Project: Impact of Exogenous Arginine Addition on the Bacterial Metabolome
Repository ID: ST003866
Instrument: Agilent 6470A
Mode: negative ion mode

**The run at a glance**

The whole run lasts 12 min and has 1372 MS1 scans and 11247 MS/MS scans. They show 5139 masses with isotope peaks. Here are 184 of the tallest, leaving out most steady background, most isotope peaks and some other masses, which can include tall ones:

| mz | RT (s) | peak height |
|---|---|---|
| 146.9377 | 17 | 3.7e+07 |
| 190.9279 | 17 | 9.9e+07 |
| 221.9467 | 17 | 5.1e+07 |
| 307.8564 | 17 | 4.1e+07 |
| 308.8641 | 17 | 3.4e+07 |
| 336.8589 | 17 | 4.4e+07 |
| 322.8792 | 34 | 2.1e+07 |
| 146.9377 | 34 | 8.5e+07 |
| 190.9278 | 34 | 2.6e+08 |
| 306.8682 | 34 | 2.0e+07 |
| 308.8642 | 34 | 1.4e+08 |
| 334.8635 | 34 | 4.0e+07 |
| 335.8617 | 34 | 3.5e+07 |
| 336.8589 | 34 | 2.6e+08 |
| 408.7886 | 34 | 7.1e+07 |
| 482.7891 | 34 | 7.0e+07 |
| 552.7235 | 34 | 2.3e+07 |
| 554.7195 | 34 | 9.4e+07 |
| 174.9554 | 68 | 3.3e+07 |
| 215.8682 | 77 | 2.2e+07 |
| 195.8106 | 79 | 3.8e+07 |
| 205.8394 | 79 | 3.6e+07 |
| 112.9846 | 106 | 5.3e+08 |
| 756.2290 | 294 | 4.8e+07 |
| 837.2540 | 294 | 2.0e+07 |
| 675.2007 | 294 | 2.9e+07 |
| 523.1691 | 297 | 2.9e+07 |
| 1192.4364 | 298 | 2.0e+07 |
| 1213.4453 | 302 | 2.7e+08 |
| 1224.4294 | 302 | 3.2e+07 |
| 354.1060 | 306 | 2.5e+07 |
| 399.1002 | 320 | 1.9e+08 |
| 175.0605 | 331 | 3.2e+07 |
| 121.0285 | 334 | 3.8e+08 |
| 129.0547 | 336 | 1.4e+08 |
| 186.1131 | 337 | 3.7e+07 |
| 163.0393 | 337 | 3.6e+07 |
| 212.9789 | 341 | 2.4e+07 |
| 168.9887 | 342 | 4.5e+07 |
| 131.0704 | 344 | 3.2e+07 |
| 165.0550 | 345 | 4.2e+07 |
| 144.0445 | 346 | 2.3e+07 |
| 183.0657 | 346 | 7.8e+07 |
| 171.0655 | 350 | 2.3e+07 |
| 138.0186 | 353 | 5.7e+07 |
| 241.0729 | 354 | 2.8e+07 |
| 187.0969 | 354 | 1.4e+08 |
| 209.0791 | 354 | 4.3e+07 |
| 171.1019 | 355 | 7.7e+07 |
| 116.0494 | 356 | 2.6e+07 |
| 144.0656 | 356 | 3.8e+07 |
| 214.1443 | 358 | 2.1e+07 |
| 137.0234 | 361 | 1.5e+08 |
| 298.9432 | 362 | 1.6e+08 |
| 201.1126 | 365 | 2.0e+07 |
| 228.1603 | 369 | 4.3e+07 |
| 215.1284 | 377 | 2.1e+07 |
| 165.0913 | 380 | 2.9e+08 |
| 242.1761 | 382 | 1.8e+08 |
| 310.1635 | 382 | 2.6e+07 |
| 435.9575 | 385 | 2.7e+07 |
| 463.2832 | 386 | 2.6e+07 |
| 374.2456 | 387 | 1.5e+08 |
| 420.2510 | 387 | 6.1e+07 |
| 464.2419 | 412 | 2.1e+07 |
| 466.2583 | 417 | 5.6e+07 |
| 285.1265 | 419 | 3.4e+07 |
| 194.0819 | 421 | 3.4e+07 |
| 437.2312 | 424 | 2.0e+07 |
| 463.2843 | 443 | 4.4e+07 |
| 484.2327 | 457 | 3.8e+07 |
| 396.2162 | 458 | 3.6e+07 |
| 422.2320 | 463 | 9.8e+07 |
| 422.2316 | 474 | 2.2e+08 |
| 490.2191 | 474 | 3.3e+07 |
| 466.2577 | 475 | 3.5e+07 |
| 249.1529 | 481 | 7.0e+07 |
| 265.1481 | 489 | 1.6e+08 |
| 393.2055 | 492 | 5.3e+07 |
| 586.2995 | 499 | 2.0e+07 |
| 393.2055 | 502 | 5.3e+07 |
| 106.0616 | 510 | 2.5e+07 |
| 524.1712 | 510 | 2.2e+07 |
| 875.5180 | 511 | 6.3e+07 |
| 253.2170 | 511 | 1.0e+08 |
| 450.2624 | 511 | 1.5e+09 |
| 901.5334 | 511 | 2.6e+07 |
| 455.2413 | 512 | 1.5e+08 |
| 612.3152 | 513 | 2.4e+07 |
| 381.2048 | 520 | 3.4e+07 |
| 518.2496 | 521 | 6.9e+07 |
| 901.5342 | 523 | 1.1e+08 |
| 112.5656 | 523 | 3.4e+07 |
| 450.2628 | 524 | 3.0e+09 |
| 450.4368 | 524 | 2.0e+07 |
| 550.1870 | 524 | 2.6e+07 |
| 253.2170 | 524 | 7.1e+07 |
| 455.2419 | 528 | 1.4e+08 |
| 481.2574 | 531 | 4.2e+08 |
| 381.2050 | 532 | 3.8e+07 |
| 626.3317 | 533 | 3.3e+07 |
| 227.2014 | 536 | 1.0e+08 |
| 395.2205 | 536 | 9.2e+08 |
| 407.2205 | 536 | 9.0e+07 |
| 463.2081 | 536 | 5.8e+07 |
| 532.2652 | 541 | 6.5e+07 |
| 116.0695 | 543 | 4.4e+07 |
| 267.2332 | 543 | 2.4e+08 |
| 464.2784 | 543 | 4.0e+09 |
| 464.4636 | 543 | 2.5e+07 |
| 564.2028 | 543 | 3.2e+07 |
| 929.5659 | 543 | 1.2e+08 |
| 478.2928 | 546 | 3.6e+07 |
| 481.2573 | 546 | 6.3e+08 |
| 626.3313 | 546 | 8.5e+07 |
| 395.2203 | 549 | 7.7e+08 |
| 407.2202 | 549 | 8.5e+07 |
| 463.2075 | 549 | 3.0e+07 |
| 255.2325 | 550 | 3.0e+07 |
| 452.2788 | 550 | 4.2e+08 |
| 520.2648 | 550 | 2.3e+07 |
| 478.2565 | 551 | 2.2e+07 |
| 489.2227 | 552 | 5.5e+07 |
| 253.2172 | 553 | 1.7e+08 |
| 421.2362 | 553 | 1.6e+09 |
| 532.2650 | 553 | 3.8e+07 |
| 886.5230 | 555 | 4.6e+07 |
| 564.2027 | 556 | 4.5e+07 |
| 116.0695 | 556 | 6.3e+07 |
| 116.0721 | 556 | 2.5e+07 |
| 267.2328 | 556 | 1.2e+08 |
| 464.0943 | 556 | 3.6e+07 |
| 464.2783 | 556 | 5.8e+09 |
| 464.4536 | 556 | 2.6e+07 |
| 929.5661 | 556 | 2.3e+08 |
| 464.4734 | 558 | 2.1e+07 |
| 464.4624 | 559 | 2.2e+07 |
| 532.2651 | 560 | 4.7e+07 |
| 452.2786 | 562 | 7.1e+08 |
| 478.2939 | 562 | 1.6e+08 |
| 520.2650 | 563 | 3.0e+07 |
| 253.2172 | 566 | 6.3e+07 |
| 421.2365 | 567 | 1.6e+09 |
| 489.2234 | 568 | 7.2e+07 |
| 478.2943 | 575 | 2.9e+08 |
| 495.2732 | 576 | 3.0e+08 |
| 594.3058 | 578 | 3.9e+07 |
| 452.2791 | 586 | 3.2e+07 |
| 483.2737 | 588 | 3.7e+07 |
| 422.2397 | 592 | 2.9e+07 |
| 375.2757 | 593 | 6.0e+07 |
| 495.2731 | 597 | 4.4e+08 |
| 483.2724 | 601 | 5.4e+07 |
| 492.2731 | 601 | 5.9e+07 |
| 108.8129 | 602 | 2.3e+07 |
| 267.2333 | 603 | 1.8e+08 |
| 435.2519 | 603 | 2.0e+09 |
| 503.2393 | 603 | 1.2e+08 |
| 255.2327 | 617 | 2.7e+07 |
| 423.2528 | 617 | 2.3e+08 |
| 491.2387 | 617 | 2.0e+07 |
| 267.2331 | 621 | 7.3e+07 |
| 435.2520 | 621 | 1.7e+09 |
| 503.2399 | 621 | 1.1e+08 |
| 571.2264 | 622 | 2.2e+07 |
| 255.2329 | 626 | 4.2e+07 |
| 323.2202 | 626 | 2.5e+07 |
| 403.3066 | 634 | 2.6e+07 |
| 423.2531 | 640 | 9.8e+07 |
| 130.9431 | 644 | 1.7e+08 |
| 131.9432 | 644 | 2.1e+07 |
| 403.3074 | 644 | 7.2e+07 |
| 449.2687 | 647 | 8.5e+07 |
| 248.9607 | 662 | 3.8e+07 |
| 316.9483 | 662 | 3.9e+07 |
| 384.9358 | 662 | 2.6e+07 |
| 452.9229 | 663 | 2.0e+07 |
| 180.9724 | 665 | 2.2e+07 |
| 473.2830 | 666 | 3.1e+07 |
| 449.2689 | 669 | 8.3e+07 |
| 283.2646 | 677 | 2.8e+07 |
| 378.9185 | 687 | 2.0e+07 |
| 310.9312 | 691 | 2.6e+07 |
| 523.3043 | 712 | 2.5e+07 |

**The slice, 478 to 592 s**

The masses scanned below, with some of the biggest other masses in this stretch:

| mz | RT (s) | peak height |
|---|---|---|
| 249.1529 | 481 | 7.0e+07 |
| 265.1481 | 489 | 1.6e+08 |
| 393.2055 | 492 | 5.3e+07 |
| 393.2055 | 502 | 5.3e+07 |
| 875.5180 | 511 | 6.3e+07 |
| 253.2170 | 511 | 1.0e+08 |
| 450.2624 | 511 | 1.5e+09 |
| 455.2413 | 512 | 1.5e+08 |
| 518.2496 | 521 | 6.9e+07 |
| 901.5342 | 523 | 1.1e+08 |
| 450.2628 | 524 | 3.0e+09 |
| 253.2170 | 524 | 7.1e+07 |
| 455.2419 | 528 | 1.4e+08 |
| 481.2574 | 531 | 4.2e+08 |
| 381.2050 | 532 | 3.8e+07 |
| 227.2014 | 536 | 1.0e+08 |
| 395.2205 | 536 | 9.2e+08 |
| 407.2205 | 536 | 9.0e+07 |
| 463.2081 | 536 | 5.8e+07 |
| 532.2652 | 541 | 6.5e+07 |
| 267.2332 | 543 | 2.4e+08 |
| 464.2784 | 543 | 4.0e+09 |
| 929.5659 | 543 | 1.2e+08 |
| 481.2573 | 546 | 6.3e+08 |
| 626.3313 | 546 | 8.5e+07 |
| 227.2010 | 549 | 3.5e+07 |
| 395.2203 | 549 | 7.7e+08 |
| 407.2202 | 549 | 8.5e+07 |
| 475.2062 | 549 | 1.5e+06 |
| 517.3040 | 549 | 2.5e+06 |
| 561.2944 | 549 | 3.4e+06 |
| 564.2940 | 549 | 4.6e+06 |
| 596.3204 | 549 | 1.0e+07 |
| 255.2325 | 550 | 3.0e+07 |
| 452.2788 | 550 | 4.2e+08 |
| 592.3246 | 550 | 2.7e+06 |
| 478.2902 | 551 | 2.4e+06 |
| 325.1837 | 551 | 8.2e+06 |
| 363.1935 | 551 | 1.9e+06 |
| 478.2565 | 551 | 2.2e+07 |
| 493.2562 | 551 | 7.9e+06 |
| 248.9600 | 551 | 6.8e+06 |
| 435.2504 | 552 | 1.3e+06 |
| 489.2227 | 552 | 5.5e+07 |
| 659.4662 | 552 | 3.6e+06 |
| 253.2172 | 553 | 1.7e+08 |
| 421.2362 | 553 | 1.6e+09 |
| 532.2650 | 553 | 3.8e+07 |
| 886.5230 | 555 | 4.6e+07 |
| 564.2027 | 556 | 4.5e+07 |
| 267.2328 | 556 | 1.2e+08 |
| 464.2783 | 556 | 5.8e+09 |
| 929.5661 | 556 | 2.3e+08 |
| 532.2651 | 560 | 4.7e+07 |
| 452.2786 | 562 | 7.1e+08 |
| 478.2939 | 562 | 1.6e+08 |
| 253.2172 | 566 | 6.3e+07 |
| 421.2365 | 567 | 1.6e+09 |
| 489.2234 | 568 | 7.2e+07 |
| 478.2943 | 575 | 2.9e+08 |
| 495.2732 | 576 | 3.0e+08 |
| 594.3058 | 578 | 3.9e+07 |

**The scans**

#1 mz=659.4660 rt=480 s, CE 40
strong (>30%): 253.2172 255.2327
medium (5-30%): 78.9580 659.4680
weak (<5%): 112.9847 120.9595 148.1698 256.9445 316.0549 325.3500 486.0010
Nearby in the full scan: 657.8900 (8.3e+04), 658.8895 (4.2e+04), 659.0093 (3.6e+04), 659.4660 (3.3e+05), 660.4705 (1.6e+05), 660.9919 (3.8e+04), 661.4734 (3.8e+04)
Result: Likely formula C36H69O8P ([M-H]-, ion C36H68O8P-). (p = 0.97). Likely class: Glycerophospholipids.
Assigned peaks: 78.9580 O3P-; 253.2172 C16H29O2-; 255.2327 C16H31O2-; 659.4680 C36H68O8P- precursor
Ranked candidates for C36H69O8P [M-H]-: 0.29 CCCCC=CCCCCCCCCCC(=O)OC(COC(=O)CCCCCCCCCCCCCCC)COP(=O)(O)OC; 0.71 something else

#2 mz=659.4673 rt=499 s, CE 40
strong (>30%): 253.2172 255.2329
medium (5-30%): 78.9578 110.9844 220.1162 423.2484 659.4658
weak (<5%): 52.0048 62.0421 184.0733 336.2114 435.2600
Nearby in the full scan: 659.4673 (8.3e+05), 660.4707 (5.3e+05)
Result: Likely formula C36H69O8P ([M-H]-, ion C36H68O8P-). (p = 0.98). Likely class: Glycerophospholipids.
Assigned peaks: 78.9578 O3P-; 110.9844 CH4O4P-; 253.2172 C16H29O2-; 255.2329 C16H31O2-; 423.2484 C20H40O7P-; 659.4658 C36H68O8P- precursor
Ranked candidates for C36H69O8P [M-H]-: 0.29 CCCCC=CCCCCCCCCCC(=O)OC(COC(=O)CCCCCCCCCCCCCCC)COP(=O)(O)OC; 0.71 something else

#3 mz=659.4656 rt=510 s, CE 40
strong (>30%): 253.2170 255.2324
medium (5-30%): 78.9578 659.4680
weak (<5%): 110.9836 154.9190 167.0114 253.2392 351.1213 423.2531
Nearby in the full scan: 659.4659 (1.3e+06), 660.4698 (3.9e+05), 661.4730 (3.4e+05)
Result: Likely formula C36H69O8P ([M-H]-, ion C36H68O8P-). (p = 0.99). Likely class: Glycerophospholipids.
Assigned peaks: 78.9578 O3P-; 110.9836 CH4O4P-; 253.2170 C16H29O2-; 255.2324 C16H31O2-; 659.4680 C36H68O8P- precursor
Ranked candidates for C36H69O8P [M-H]-: 0.29 CCCCC=CCCCCCCCCCC(=O)OC(COC(=O)CCCCCCCCCCCCCCC)COP(=O)(O)OC; 0.71 something else

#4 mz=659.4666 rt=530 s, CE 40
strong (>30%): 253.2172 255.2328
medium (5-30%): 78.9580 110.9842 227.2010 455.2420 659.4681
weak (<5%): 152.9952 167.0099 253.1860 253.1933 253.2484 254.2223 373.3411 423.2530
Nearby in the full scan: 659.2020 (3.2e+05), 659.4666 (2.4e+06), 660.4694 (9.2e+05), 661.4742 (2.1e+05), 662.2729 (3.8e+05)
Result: The ion is C36H68O8P-.

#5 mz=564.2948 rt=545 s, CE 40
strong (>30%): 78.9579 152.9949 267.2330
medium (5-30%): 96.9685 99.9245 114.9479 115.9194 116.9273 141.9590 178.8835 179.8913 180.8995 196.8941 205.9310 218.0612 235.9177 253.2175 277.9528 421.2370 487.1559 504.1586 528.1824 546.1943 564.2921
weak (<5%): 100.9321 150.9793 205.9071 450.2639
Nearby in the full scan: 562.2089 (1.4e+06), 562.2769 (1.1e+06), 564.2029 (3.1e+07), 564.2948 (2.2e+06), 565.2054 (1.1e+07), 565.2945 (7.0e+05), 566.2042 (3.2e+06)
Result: Ion formula probably C26H47NO10P-. This ion alone may not settle the call. (p = 0.59) The spectrum may be mixed.
Assigned peaks: 78.9579 O3P-; 96.9685 H2O4P-; 150.9793 C3H4O5P-; 152.9949 C3H6O5P-; 564.2921 C26H47NO10P- precursor

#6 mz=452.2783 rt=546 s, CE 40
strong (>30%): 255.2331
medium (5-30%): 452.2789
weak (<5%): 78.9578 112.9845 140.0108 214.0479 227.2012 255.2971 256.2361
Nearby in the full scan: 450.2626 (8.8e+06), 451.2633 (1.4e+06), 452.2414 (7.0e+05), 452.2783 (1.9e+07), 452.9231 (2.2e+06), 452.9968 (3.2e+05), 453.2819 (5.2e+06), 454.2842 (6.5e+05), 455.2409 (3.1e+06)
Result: Fragments are those of a lysophosphatidylethanolamine. Mass fits LPE 16:0, C21H44NO7P, as [M-H]-. Branching and the place of the chain on the backbone are not determined.
Assigned peaks: 78.9578 O3P-; 452.2789 C21H43NO7P- precursor

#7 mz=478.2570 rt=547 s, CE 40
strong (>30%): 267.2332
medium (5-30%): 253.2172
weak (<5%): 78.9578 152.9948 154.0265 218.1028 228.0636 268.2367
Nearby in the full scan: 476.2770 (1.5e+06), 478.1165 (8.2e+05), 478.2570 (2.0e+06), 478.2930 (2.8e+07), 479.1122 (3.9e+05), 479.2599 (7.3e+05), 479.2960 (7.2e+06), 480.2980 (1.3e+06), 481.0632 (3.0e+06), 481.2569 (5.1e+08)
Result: Ion formula probably C22H41NO8P-. This scan alone may not settle the call. The spectrum may be mixed.

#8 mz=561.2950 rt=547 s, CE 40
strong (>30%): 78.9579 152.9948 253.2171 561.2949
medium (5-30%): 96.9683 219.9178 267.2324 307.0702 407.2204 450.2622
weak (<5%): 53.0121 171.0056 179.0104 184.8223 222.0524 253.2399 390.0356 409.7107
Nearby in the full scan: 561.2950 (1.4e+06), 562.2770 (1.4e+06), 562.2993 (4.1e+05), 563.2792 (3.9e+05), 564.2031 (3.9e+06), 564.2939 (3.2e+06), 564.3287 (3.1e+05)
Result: Likely formula C26H47N2O9P ([M-H]-, ion C26H46N2O9P-). (p = 0.74).
Assigned peaks: 78.9579 O3P-; 96.9683 H2O4P-; 152.9948 C3H6O5P-; 253.2171 C16H29O2-; 267.2324 C17H31O2-; 561.2949 C26H46N2O9P- precursor

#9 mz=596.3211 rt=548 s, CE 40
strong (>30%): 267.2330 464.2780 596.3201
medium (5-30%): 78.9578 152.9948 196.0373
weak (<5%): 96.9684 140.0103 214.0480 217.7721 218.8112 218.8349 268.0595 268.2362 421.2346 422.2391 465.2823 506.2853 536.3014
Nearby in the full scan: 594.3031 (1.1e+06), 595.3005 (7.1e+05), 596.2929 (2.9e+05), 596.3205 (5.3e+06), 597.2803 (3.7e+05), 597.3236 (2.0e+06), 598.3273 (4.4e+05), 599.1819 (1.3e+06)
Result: Likely formula C27H52NO11P ([M-H]-, ion C27H51NO11P-).

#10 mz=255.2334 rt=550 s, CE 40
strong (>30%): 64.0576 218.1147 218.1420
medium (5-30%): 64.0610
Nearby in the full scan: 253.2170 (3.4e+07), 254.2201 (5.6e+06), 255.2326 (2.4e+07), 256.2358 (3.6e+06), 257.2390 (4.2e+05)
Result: The ion is C16H31O2-. Possibly formed in the source. Some main peaks are unassigned, so the spectrum may be mixed.

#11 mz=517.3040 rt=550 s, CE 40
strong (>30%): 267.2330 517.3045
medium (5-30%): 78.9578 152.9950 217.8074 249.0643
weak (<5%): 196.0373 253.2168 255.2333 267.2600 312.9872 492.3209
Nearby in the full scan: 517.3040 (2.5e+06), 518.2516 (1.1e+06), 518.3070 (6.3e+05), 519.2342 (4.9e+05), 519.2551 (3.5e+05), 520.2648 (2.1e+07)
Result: Ion formula probably C25H46N2O7P-. This ion alone may not settle the call.

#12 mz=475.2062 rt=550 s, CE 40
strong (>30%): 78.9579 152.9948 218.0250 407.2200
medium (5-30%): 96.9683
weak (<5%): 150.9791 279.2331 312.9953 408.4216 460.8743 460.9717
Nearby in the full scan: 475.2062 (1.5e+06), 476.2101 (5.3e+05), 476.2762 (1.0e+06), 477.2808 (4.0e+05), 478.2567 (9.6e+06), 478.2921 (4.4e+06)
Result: A weak lead: LPA 16:1, C19H37O7P, [M-H+HCOONa]-. This ion alone may not settle the call. (p = 0.59).
Assigned peaks: 78.9579 O3P-; 96.9683 H2O4P-; 407.2200 C19H36O7P- loss of CHNaO2

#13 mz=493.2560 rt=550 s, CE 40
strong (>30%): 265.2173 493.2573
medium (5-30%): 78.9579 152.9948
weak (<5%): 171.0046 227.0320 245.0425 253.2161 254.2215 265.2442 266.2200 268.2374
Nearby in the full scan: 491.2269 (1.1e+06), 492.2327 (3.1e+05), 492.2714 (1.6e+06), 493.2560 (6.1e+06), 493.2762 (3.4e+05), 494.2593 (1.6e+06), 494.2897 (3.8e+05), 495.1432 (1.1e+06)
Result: LPG 17:2, C23H43O9P, [M-H]-; lysophosphatidylglycerol by its class-specific fragments. The chain is known only by its carbons and double bonds.
Assigned peaks: 78.9579 O3P-; 152.9948 C3H6O5P-; 493.2573 C23H42O9P- precursor

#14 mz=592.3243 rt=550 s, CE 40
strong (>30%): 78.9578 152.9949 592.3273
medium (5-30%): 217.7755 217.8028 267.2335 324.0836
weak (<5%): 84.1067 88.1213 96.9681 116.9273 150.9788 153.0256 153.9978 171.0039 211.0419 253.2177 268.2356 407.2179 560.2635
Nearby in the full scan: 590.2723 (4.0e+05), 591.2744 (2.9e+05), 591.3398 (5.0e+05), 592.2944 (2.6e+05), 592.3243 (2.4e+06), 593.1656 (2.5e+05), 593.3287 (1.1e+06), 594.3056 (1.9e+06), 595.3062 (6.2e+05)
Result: Likely formula C28H52NO10P ([M-H]-, ion C28H51NO10P-). (p = 0.99).
Assigned peaks: 78.9578 O3P-; 96.9681 H2O4P-; 152.9949 C3H6O5P-; 324.0836 C11H19NO8P-; 592.3273 C28H51NO10P- precursor
Ranked candidates for C28H52NO10P [M-H]-: 0.45 CCCCCCCC=CCCCCCCCC(=O)OCC(O)COP(=O)(O)OCC(NC(=O)CCCC)C(=O)O; 0.04 CCCCCCCC=CCCCCCCCC(=O)NC(COP(=O)(O)OCC(O)COC(=O)CCCC)C(=O)O; 0.51 something else

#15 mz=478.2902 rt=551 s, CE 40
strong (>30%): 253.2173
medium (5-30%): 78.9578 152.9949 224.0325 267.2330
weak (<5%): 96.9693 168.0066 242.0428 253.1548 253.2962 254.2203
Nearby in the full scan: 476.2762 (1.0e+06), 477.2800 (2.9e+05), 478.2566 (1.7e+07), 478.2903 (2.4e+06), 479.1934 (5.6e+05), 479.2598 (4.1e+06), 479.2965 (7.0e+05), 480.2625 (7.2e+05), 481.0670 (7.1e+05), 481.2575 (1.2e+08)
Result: Ion formula probably C23H45NO7P-. This scan alone may not settle the call. The spectrum may be mixed.

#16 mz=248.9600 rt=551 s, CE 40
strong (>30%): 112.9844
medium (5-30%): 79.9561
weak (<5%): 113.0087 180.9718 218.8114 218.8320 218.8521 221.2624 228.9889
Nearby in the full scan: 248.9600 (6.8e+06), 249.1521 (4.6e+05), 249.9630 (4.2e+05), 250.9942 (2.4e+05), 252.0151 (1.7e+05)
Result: Likely salt cluster ion: C4O4F6Na-. Possibly formed in the source. (p = 0.97)

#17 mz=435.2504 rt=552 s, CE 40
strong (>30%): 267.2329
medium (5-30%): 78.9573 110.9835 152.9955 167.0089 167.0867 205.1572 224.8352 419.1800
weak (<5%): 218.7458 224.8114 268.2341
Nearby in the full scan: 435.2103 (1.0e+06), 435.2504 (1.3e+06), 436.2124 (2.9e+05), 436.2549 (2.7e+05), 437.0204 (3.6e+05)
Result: The ion is C21H40O7P-. This scan alone may not settle the call.

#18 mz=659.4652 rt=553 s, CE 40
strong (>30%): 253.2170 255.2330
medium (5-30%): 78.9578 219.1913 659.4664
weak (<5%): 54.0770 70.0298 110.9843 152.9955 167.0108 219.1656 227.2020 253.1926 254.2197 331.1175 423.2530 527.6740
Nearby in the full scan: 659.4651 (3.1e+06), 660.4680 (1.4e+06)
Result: Likely formula C36H69O8P ([M-H]-, ion C36H68O8P-). (p = 0.99). Likely class: Glycerophospholipids.
Assigned peaks: 78.9578 O3P-; 110.9843 CH4O4P-; 253.2170 C16H29O2-; 659.4664 C36H68O8P- precursor
Ranked candidates for C36H69O8P [M-H]-: 0.29 CCCCC=CCCCCCCCCCC(=O)OC(COC(=O)CCCCCCCCCCCCCCC)COP(=O)(O)OC; 0.71 something else

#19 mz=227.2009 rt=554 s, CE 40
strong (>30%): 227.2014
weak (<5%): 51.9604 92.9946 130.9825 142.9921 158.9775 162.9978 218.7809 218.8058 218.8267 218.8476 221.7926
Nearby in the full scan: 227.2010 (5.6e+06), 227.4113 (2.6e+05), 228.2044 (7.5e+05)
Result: The ion is C14H27O2-. Possibly formed in the source.

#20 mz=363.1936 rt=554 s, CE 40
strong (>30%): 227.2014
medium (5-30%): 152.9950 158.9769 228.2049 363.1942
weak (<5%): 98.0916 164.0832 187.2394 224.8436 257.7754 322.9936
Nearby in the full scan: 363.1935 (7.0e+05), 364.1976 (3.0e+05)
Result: Not annotated.

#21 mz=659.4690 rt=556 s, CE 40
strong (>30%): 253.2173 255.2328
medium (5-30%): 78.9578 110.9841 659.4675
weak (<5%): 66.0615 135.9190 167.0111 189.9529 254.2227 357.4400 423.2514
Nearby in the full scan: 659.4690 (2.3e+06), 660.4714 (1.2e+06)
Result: The ion is C36H68O8P-.

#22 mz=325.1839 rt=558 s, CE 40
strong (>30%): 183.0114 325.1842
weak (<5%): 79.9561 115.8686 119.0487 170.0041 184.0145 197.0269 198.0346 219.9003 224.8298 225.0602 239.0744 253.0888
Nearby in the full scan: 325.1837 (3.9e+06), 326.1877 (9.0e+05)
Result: [M-H]- of C18H30O3S; a weak lead is 4-dodecan-6-ylbenzenesulfonic acid, CCCCCCC(CCCCC)c1ccc(S(=O)(=O)O)cc1 or something close to it. (p = 0.52). Likely class: Benzene and substituted derivatives.
Assigned peaks: 183.0114 C8H7O3S- loss of C10H22; 325.1842 C18H29O3S- precursor

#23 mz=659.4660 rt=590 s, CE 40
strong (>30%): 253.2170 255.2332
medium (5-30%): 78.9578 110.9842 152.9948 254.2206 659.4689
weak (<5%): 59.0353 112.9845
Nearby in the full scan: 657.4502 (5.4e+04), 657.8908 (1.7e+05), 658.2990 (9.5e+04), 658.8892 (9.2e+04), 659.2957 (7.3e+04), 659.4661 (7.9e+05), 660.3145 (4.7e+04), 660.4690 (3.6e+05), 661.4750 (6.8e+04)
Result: Likely formula C36H69O8P ([M-H]-, ion C36H68O8P-). (p = 0.99). Likely class: Glycerophospholipids.
Assigned peaks: 78.9578 O3P-; 110.9842 CH4O4P-; 152.9948 C3H6O5P-; 253.2170 C16H29O2-; 659.4689 C36H68O8P- precursor
Ranked candidates for C36H69O8P [M-H]-: 0.29 CCCCC=CCCCCCCCCCC(=O)OC(COC(=O)CCCCCCCCCCCCCCC)COP(=O)(O)OC; 0.71 something else

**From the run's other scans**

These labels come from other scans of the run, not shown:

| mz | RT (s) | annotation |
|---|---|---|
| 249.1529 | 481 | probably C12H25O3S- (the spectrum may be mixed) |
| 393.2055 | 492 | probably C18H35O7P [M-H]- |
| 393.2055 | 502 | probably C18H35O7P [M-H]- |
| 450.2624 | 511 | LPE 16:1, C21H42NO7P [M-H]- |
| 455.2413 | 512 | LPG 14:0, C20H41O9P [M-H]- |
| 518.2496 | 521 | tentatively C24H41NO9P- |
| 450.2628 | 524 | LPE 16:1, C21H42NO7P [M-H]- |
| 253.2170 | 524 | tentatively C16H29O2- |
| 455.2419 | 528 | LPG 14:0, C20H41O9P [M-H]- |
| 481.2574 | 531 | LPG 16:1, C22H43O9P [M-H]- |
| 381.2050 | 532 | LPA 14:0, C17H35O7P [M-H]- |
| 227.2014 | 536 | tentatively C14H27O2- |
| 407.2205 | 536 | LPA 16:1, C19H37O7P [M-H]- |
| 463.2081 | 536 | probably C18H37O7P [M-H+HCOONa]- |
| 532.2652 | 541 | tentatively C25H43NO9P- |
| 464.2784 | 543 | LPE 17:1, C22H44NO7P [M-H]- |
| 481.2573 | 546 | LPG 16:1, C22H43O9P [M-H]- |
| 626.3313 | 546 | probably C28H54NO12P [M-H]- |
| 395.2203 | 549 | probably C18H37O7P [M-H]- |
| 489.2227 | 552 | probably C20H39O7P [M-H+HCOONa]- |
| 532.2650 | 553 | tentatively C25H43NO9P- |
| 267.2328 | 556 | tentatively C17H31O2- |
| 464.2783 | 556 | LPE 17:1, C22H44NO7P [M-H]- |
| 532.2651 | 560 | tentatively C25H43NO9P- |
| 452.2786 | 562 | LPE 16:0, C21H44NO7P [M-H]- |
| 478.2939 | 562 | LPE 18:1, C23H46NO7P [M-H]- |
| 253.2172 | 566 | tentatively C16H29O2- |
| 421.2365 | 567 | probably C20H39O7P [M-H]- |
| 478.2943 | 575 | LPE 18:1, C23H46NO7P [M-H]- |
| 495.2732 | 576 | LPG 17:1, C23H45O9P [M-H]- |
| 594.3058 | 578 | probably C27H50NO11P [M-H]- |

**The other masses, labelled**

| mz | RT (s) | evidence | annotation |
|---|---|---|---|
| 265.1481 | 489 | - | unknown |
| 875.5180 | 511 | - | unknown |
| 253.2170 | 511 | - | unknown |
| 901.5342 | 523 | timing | probably [2M-H]- of the molecule that gives 450.2628 (LPE 16:1) |
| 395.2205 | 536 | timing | probably [M-H]- of the molecule that gives 463.2081 (C18H37O7P) |
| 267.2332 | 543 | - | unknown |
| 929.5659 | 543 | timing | probably [2M-H]- of the molecule that gives 464.2784 (LPE 17:1) |
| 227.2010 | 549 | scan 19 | probably C14H27O2- |
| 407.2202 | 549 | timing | probably [M-H]- of the molecule that gives 475.2062 (tentatively LPA 16:1) |
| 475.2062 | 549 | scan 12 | tentatively LPA 16:1, C19H37O7P [M-H+HCOONa]- |
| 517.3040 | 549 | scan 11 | tentatively C25H46N2O7P- |
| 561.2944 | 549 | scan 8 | probably C26H47N2O9P [M-H]- |
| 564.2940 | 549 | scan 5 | tentatively C26H47NO10P- (the spectrum may be mixed) |
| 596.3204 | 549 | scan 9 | probably C27H52NO11P [M-H]- |
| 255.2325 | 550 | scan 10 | probably C16H31O2- (the spectrum may be mixed) |
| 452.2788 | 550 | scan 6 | LPE 16:0, C21H44NO7P [M-H]- |
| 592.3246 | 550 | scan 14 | probably C28H52NO10P [M-H]- |
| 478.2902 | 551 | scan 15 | tentatively C23H45NO7P- (the spectrum may be mixed) |
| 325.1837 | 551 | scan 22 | tentatively 4-dodecan-6-ylbenzenesulfonic acid or an isomer, C18H30O3S [M-H]-, usually a lab contaminant |
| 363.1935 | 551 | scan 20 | unknown |
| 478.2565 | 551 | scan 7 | tentatively C22H41NO8P- (the spectrum may be mixed) |
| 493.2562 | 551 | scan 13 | LPG 17:2, C23H43O9P [M-H]- |
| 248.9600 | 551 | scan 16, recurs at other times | probably a salt cluster ion (perhaps background, or a peak's tail) |
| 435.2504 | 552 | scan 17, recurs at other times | probably C21H40O7P- (perhaps background, or a peak's tail) |
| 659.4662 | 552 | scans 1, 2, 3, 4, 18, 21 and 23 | probably C36H69O8P [M-H]- |
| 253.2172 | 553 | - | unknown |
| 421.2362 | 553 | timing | probably [M-H]- of the molecule that gives 489.2227 (C20H39O7P) |
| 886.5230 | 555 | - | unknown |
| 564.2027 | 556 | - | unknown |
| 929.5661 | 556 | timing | probably [2M-H]- of the molecule that gives 464.2783 (LPE 17:1) |
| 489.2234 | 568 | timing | probably [M-H+HCOONa]- of the molecule that gives 421.2365 (C20H39O7P) |

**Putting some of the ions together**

- At 524 s, 2 masses probably come from one molecule, LPE 16:1 (C21H42NO7P): 450.2628 [M-H]- and 901.5342 [2M-H]-.
- At 536 s, 2 masses probably come from one molecule, C18H37O7P: 463.2081 [M-H+HCOONa]- and 395.2205 [M-H]-.
- At 543 s, 2 masses probably come from one molecule, LPE 17:1 (C22H44NO7P): 464.2784 [M-H]- and 929.5659 [2M-H]-.
- At 549 s, 2 masses probably come from one molecule, tentatively LPA 16:1 (C19H37O7P): 475.2062 [M-H+HCOONa]- and 407.2202 [M-H]-.
- At 552 s, 2 masses probably come from one molecule, C20H39O7P: 489.2227 [M-H+HCOONa]- and 421.2362 [M-H]-.
- At 556 s, 2 masses probably come from one molecule, LPE 17:1 (C22H44NO7P): 464.2783 [M-H]- and 929.5661 [2M-H]-.
- At 567 s, 2 masses probably come from one molecule, C20H39O7P: 421.2365 [M-H]- and 489.2234 [M-H+HCOONa]-.